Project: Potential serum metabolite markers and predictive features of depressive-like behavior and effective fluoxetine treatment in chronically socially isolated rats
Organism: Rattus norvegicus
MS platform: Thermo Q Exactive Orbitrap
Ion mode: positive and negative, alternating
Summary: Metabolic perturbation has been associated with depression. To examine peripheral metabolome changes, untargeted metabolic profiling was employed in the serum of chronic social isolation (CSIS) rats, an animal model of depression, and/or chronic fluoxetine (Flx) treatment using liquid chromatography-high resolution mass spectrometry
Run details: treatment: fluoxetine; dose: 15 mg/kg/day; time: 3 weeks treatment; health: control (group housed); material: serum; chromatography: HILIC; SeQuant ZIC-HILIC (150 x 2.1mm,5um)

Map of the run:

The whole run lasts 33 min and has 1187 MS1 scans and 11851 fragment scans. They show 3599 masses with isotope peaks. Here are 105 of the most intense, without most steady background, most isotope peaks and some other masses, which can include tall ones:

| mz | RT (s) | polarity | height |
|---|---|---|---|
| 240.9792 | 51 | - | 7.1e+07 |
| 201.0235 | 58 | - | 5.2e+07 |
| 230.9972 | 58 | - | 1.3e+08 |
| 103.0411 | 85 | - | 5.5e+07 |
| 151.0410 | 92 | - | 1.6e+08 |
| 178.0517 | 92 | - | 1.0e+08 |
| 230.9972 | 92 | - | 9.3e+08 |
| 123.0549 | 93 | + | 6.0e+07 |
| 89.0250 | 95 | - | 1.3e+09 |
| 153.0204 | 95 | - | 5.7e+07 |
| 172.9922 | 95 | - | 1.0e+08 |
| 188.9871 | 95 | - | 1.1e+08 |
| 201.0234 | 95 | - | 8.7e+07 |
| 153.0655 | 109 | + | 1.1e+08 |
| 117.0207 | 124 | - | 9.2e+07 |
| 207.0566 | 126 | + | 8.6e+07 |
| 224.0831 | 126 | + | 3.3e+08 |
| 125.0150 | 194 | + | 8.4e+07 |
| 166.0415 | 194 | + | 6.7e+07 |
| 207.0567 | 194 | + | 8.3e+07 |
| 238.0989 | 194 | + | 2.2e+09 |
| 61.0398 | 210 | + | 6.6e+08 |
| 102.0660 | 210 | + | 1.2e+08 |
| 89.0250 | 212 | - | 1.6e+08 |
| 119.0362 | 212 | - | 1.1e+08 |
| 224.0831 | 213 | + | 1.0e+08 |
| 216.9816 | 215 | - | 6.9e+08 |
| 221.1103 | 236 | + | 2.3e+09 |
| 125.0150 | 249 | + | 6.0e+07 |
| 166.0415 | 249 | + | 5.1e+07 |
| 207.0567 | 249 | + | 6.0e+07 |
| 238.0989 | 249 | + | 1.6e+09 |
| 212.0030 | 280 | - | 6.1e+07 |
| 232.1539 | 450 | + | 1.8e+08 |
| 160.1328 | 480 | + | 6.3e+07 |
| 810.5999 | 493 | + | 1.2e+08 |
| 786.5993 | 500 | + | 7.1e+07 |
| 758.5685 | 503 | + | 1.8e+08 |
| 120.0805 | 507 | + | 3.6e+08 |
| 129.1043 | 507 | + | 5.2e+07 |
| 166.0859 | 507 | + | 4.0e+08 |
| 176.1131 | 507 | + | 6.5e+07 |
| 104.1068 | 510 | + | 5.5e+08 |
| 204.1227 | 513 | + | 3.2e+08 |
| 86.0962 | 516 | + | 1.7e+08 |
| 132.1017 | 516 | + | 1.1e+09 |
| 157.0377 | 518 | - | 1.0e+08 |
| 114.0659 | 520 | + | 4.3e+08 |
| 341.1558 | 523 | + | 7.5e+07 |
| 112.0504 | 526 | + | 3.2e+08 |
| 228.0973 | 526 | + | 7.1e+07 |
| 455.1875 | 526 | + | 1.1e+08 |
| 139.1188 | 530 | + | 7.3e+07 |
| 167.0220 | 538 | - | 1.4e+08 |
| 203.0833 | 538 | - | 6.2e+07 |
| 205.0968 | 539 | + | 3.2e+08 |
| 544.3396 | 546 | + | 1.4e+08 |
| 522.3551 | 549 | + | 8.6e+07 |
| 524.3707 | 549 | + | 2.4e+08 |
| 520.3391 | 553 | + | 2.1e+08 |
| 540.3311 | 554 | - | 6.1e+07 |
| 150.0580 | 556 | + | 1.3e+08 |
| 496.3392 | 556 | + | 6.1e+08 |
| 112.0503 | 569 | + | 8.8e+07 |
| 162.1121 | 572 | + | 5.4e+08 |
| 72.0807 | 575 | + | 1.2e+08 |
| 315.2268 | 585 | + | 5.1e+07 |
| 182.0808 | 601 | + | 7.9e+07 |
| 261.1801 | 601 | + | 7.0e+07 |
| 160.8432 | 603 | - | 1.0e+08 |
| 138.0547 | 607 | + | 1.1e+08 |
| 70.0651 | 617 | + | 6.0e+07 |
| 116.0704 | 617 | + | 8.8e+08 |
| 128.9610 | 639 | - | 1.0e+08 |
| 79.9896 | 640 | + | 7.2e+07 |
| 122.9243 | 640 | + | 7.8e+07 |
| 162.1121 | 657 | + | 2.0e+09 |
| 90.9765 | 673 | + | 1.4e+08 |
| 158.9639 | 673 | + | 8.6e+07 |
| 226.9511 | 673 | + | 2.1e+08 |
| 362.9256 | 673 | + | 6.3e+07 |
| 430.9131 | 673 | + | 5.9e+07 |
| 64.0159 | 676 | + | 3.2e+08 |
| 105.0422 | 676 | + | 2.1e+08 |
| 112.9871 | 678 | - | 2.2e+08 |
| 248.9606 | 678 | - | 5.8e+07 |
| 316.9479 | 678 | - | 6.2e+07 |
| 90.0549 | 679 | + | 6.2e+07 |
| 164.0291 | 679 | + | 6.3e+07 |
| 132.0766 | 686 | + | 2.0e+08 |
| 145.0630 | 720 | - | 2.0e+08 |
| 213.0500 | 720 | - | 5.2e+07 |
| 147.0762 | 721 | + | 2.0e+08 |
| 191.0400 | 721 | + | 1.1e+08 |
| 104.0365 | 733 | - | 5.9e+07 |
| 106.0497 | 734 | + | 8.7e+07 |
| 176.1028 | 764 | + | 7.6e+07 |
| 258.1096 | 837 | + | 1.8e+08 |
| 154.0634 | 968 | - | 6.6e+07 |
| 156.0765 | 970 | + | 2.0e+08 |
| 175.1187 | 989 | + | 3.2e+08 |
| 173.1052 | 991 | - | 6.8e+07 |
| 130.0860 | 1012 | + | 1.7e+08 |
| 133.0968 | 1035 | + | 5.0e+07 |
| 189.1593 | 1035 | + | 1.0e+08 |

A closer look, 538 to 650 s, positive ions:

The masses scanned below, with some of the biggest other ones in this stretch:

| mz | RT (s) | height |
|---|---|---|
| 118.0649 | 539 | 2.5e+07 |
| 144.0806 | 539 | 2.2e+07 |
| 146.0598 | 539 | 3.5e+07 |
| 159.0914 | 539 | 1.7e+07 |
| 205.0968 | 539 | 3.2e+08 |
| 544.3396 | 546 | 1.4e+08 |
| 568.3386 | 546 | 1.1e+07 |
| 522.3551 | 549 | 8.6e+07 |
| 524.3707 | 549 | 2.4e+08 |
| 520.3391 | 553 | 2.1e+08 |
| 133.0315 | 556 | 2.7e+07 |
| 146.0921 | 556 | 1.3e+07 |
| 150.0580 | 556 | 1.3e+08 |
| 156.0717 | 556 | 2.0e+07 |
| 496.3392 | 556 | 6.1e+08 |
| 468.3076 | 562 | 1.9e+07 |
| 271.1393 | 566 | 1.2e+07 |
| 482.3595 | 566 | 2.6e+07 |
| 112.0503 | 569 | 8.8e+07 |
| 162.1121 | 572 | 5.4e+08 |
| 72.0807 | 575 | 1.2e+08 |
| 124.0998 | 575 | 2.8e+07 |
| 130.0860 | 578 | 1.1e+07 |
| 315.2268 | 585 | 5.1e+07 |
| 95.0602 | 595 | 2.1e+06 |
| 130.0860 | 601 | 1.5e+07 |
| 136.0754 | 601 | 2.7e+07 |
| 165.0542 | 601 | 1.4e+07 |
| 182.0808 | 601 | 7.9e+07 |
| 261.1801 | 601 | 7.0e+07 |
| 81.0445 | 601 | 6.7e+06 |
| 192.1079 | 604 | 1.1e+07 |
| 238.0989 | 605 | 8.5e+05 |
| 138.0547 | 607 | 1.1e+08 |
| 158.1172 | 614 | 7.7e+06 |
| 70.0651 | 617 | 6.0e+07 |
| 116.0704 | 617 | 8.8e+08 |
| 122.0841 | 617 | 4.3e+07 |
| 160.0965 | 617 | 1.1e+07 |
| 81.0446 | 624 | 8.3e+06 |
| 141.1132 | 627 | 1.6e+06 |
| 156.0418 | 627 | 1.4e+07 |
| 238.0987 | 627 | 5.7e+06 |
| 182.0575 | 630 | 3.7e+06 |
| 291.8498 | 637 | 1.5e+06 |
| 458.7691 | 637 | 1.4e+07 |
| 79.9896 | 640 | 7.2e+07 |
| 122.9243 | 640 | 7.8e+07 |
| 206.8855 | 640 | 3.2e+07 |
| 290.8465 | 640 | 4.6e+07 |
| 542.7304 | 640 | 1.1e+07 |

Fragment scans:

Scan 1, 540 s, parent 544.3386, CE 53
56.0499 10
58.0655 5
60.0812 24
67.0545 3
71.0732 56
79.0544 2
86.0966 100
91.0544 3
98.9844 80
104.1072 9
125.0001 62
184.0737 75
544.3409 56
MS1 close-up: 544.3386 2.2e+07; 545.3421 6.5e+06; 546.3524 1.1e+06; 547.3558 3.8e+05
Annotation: lysophosphatidylcholine; LPC 20:4; C28H50NO7P; [M+H]+. Double-bond position and branching are not determined.
Peaks:
  544.3409 = C28H51NO7P+ precursor
  184.0737 = C5H15NO4P+
  125.0001 = C2H6O4P+
  104.1072 = C5H14NO+
  98.9844 = H4O4P+
  86.0966 = C5H12N+
  60.0812 = C3H10N+
  58.0655 = C3H8N+
  56.0499 = C3H6N+

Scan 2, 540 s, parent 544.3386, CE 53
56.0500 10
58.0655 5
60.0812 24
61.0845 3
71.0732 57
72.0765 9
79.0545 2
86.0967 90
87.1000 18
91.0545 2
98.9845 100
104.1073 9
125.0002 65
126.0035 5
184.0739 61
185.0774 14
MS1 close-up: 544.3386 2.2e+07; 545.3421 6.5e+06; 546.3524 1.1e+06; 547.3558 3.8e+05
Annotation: Lipid: LPC 20:4 (C28H50NO7P, [M+H]+). Double-bond position and branching are not determined.
Peaks:
  184.0739 = C5H15NO4P+
  125.0002 = C2H6O4P+
  104.1073 = C5H14NO+
  98.9845 = H4O4P+
  86.0967 = C5H12N+
  60.0812 = C3H10N+
  58.0655 = C3H8N+
  56.0500 = C3H6N+

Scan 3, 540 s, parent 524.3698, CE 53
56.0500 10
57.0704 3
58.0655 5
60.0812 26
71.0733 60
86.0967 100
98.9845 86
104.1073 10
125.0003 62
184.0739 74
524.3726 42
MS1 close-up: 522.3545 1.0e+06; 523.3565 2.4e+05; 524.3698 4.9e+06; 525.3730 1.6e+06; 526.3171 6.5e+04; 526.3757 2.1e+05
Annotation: [M+H]+ of LPC 18:0, C26H54NO7P (rule-based lipid annotation). The spectrum gives chain length, not branching or attachment site.
Peaks:
  524.3726 = C26H55NO7P+ precursor
  184.0739 = C5H15NO4P+
  125.0003 = C2H6O4P+
  104.1073 = C5H14NO+
  98.9845 = H4O4P+
  86.0967 = C5H12N+
  60.0812 = C3H10N+
  58.0655 = C3H8N+
  56.0500 = C3H6N+

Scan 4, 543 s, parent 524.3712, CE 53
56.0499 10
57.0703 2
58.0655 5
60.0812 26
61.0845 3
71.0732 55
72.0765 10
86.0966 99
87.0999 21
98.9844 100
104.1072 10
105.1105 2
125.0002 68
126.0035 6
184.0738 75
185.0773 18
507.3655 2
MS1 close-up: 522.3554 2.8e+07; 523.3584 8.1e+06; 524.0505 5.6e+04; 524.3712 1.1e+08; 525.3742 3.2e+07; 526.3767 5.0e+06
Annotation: Fragments are those of a lysophosphatidylcholine. Mass fits LPC 18:0, C26H54NO7P, as [M+H]+.
Peaks:
  184.0738 = C5H15NO4P+
  125.0002 = C2H6O4P+
  104.1072 = C5H14NO+
  98.9844 = H4O4P+
  86.0966 = C5H12N+
  60.0812 = C3H10N+
  58.0655 = C3H8N+
  56.0499 = C3H6N+

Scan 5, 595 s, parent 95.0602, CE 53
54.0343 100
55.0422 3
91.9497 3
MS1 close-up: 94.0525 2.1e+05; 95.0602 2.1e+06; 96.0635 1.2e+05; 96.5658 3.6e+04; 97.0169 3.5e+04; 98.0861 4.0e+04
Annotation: Ion formula C5H7N2+; adduct and structure open.
Peaks:
  54.0343 = C3H4N+ (loss of C2H3N)

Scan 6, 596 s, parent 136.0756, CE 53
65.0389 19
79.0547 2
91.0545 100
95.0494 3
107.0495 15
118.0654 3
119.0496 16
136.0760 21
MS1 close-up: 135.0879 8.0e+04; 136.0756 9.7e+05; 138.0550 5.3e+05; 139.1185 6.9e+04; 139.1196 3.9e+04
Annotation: Ion formula C8H10NO+; adduct and structure open. Possibly formed in the source.
Peaks:
  136.0760 = C8H10NO+ precursor
  119.0496 = C8H7O+ (loss of NH3)
  107.0495 = C7H7O+ (loss of CH3N)
  91.0545 = C7H7+ (loss of CH3NO)
  65.0389 = C5H5+ (loss of C3H5NO)

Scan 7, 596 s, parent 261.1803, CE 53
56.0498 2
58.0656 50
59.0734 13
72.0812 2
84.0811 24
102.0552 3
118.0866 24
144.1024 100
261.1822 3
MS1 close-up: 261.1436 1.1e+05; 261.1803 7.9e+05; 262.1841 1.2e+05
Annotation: Best ion formula, uncertain: C12H25N2O4+.
Peaks:
  261.1822 = C12H25N2O4+ precursor
  144.1024 = C7H14NO2+ (loss of C5H11NO2)
  118.0866 = C5H12NO2+ (loss of C7H13NO2)
  84.0811 = C5H10N+ (loss of C7H15NO4)
  58.0656 = C3H8N+

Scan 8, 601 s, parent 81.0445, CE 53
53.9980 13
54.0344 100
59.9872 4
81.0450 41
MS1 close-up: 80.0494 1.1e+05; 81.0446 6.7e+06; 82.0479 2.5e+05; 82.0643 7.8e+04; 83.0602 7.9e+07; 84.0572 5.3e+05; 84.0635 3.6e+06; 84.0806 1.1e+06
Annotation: Ion formula C4H5N2+; adduct and structure open.
Peaks:
  81.0450 = C4H5N2+ precursor
  54.0344 = C3H4N+ (loss of HCN)
Candidates for C4H4N2 [M+H]+, with the chance of each:
  Pyrimidine, c1cncnc1 14%
  Pyrazine, c1cnccn1 8%
  Pyridazine, c1ccnnc1 3%
  not listed 75%

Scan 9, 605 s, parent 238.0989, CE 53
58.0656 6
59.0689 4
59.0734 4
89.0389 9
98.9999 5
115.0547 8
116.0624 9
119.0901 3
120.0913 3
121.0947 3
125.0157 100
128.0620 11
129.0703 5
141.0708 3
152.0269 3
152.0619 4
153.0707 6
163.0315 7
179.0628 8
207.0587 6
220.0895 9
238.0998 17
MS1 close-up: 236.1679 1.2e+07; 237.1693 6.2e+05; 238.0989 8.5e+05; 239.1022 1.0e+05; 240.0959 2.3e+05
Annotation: Ion formula C13H17ClNO+; adduct and structure open.
Peaks:
  238.0998 = C13H17ClNO+ precursor
  220.0895 = C13H15ClN+ (loss of H2O)
  207.0587 = C12H12ClO+ (loss of CH5N)
  179.0628 = C11H12Cl+ (loss of C2H5NO)
  163.0315 = C10H8Cl+ (loss of C3H9NO)
  129.0703 = C10H9+ (loss of C3H8ClNO)
  128.0620 = C10H8+•
  125.0157 = C7H6Cl+ (loss of C6H11NO)
  115.0547 = C9H7+ (loss of C4H10ClNO)
  98.9999 = C5H4Cl+ (loss of C8H13NO)
  89.0389 = C7H5+ (loss of C6H12ClNO)
  58.0656 = C3H8N+ (loss of C10H9ClO)

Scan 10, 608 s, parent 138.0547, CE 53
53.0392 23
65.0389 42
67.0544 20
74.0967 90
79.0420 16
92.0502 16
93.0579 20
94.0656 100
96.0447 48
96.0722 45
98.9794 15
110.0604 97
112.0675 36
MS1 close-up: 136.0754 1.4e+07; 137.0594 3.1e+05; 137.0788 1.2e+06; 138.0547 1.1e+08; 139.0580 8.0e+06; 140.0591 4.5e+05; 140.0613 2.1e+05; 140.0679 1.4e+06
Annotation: Ion formula C7H8NO2+; adduct and structure open.
Peaks:
  110.0604 = C6H8NO+ (loss of CO)
  96.0447 = C5H6NO+ (loss of C2H2O)
  94.0656 = C6H8N+ (loss of CO2)
  93.0579 = C6H7N+•
  92.0502 = C6H6N+ (loss of CH2O2)
  79.0420 = C5H5N+•
  67.0544 = C5H7+ (loss of C2HNO2)
  65.0389 = C5H5+ (loss of C2H3NO2)
  53.0392 = C4H5+ (loss of C3H3NO2)

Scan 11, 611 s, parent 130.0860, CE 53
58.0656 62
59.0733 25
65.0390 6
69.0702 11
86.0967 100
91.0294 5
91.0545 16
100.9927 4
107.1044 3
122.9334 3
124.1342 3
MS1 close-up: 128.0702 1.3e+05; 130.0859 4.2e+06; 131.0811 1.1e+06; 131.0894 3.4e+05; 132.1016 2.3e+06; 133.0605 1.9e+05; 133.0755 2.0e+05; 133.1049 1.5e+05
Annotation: Ion formula C6H12NO2+; adduct and structure open.
Peaks:
  86.0967 = C5H12N+ (loss of CO2)
  69.0702 = C5H9+ (loss of CH3NO2)
  65.0390 = C5H5+
  58.0656 = C3H8N+ (loss of C3H4O2)

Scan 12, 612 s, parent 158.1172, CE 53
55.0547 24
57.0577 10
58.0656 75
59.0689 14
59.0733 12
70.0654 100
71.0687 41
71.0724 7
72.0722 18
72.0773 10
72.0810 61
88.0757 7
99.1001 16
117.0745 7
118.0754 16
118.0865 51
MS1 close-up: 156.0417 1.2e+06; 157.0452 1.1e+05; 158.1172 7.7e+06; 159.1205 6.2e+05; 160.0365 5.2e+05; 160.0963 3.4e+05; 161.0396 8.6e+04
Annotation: Ion formula C8H16NO2+; adduct and structure open.
Peaks:
  118.0865 = C5H12NO2+ (loss of C3H4)
  88.0757 = C4H10NO+ (loss of C4H6O)
  72.0810 = C4H10N+ (loss of C4H6O2)
  70.0654 = C4H8N+ (loss of C4H8O2)
  58.0656 = C3H8N+ (loss of C5H8O2)
  55.0547 = C4H7+ (loss of C4H9NO2)

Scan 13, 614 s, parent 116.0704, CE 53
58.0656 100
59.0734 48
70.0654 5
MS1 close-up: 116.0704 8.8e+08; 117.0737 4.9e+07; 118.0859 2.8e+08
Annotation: Ion formula C5H10NO2+; adduct and structure open. Possibly formed in the source.
Peaks:
  70.0654 = C4H8N+ (loss of CH2O2)
  58.0656 = C3H8N+ (loss of C2H2O2)

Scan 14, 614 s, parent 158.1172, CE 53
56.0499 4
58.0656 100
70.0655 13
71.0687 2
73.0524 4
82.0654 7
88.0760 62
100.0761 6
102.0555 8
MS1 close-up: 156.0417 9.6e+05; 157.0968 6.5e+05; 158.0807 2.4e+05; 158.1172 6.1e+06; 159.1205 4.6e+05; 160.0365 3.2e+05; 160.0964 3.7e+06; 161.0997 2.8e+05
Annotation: Ion formula C8H16NO2+; adduct and structure open.
Peaks:
  102.0555 = C4H8NO2+ (loss of C4H8)
  100.0761 = C5H10NO+ (loss of C3H6O)
  88.0760 = C4H10NO+ (loss of C4H6O)
  82.0654 = C5H8N+ (loss of C3H8O2)
  70.0655 = C4H8N+ (loss of C4H8O2)
  58.0656 = C3H8N+ (loss of C5H8O2)

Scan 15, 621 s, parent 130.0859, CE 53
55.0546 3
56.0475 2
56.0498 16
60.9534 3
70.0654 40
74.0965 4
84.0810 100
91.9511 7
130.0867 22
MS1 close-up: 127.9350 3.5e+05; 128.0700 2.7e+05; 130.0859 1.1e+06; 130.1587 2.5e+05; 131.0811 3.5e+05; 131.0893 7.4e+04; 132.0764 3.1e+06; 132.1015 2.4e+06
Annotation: Likely formula C6H11NO2 ([M+H]+, ion C6H12NO2+). Class: Carboxylic acids and derivatives.
Peaks:
  130.0867 = C6H12NO2+ precursor
  84.0810 = C5H10N+ (loss of CH2O2)
  70.0654 = C4H8N+ (loss of C2H4O2)
  56.0498 = C3H6N+ (loss of C3H6O2)
Candidates for C6H11NO2 [M+H]+, with the chance of each:
  Pipecolic acid, O=C(O)C1CCCCN1 34%
  N-Methyl-L-proline, CN1CCCC1C(=O)O 4%
  not listed 62%

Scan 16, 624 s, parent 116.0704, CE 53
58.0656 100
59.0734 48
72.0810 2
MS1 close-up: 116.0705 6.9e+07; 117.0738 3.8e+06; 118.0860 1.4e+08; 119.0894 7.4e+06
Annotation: Ion formula C5H10NO2+; adduct and structure open.
Peaks:
  58.0656 = C3H8N+ (loss of C2H2O2)
Candidates for C5H10NO2 [M]+, with the chance of each:
  C[N+](C)(C)C(=O)C=O (in silico) 9%
  C[N+](C)(C)C1OC1=O (in silico) 3%
  not listed 88%

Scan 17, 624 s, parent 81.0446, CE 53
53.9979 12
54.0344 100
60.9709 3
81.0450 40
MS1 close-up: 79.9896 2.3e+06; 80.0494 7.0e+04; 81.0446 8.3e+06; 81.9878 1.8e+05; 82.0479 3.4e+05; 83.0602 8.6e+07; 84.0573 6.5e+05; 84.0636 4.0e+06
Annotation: Ion formula C4H5N2+; adduct and structure open.
Peaks:
  81.0450 = C4H5N2+ precursor
  54.0344 = C3H4N+ (loss of HCN)
Candidates for C4H4N2 [M+H]+, with the chance of each:
  Pyrimidine, c1cncnc1 7%
  Pyrazine, c1cnccn1 7%
  Pyridazine, c1ccnnc1 3%
  not listed 83%

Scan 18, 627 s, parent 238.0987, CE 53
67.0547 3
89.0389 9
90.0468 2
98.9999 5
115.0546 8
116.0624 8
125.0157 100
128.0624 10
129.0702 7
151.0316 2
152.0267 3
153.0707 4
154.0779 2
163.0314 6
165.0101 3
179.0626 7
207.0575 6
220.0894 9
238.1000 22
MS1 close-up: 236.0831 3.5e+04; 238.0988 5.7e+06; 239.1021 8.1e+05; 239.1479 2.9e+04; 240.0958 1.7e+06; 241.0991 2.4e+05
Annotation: [M+H]+ of Ketamine (C13H16ClNO); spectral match. CNC1(c2ccccc2Cl)CCCCC1=O Regioisomers cannot be ruled out by MS2.
Peaks:
  238.1000 = C13H17ClNO+ precursor
  165.0101 = C9H6ClO+ (loss of C4H11N)
  163.0314 = C10H8Cl+ (loss of C3H9NO)
  152.0267 = C8H7ClN+ (loss of C5H10O)
  151.0316 = C9H8Cl+ (loss of C4H9NO)
  129.0702 = C10H9+ (loss of C3H8ClNO)
  128.0624 = C10H8+•
  125.0157 = C7H6Cl+ chlorobenzyl
  115.0546 = C9H7+ (loss of C4H10ClNO)
  98.9999 = C5H4Cl+ (loss of C8H13NO)
  89.0389 = C7H5+ (loss of C6H12ClNO)
  67.0547 = C5H7+ (loss of C8H10ClNO)

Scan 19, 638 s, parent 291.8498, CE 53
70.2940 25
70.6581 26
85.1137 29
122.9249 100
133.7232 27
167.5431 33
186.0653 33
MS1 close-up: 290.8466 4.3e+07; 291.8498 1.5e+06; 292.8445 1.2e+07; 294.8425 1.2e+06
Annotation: Likely inorganic or metal-containing ion. A better scan would help confirm this.

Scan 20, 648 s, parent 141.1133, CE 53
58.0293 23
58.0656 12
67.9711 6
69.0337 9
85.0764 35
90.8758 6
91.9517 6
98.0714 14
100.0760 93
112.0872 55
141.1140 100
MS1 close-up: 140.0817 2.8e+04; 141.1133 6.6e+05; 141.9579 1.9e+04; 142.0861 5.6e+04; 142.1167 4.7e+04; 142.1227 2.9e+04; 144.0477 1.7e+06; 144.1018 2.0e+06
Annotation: Ion formula C6H13N4+; adduct and structure open.

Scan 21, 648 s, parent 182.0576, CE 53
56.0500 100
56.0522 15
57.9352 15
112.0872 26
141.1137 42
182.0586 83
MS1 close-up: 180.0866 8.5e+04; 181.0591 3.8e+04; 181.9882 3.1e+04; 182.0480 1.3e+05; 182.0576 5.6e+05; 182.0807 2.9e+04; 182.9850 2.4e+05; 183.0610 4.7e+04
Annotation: Tentatively Glufosinate, CP(=O)(O)CCC(N)C(=O)O (C5H12NO4P, [M+H]+).
Peaks:
  182.0586 = C5H13NO4P+ precursor
  56.0500 = C3H6N+ (loss of C2H7O4P)
Candidates for C5H12NO4P [M+H]+, with the chance of each:
  Glufosinate, CP(=O)(O)CCC(N)C(=O)O 63%
  not listed 37%

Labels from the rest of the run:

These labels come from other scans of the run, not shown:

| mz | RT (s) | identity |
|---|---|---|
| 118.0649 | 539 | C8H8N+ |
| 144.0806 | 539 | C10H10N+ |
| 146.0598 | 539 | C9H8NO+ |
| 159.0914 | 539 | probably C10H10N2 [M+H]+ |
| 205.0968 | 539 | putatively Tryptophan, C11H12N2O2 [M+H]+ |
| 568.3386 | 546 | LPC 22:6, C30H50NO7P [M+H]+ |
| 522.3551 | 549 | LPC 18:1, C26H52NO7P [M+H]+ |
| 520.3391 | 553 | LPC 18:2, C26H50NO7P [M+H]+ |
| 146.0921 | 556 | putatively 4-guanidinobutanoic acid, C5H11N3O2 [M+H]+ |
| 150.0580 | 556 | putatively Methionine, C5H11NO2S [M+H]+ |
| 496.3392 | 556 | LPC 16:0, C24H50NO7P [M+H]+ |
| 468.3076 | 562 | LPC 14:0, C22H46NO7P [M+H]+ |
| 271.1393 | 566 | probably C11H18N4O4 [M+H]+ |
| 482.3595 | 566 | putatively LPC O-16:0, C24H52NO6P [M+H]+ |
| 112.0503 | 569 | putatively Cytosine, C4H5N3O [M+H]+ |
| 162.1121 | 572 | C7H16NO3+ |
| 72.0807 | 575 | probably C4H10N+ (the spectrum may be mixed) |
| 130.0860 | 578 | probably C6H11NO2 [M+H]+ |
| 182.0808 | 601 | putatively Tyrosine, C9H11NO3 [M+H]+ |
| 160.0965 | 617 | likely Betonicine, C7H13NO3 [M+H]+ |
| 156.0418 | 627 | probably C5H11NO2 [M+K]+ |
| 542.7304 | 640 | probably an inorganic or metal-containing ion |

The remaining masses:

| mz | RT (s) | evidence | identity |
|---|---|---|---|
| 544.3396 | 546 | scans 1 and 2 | LPC 20:4, C28H50NO7P [M+H]+ |
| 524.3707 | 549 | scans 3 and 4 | LPC 18:0, C26H54NO7P [M+H]+ |
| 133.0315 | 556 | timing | probably [M+H-NH3]+ of the molecule that gives 150.0580 (putatively Methionine) |
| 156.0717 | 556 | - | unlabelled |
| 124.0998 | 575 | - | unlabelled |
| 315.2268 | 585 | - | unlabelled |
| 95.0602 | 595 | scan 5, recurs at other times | C5H7N2+ (perhaps background, or a peak's tail) |
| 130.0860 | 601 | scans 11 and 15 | probably C6H11NO2 [M+H]+ |
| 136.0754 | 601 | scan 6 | C8H10NO+ |
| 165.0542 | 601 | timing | probably [M+H-NH3]+ of the molecule that gives 182.0808 (putatively Tyrosine) |
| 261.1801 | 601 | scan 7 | tentatively C12H25N2O4+ |
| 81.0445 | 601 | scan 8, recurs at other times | C4H5N2+ (perhaps background, or a peak's tail) |
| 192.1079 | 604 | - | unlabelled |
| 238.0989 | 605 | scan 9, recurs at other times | C13H17ClNO+ (perhaps background, or a peak's tail) |
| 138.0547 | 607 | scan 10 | C7H8NO2+ |
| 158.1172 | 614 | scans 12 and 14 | C8H16NO2+ |
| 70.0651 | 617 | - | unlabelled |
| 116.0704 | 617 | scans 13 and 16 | C5H10NO2+ |
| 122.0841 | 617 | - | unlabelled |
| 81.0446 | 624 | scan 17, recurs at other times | C4H5N2+ (perhaps background, or a peak's tail) |
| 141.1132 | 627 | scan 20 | probably C6H13N4+ |
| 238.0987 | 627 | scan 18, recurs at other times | putatively Ketamine, C13H16ClNO [M+H]+ (perhaps background, or a peak's tail) |
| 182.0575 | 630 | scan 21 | tentatively Glufosinate, C5H12NO4P [M+H]+ |
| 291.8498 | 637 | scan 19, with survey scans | probably an isotope peak of 290.8465 |
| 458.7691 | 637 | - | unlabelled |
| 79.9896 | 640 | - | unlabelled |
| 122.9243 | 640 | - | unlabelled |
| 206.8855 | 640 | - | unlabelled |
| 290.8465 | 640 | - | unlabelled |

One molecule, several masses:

- At 556 s, 2 masses probably come from one molecule, putatively Methionine (C5H11NO2S): 150.0580 [M+H]+ and 133.0315 [M+H-NH3]+.
- At 601 s, 2 masses probably come from one molecule, putatively Tyrosine (C9H11NO3): 182.0808 [M+H]+ and 165.0542 [M+H-NH3]+.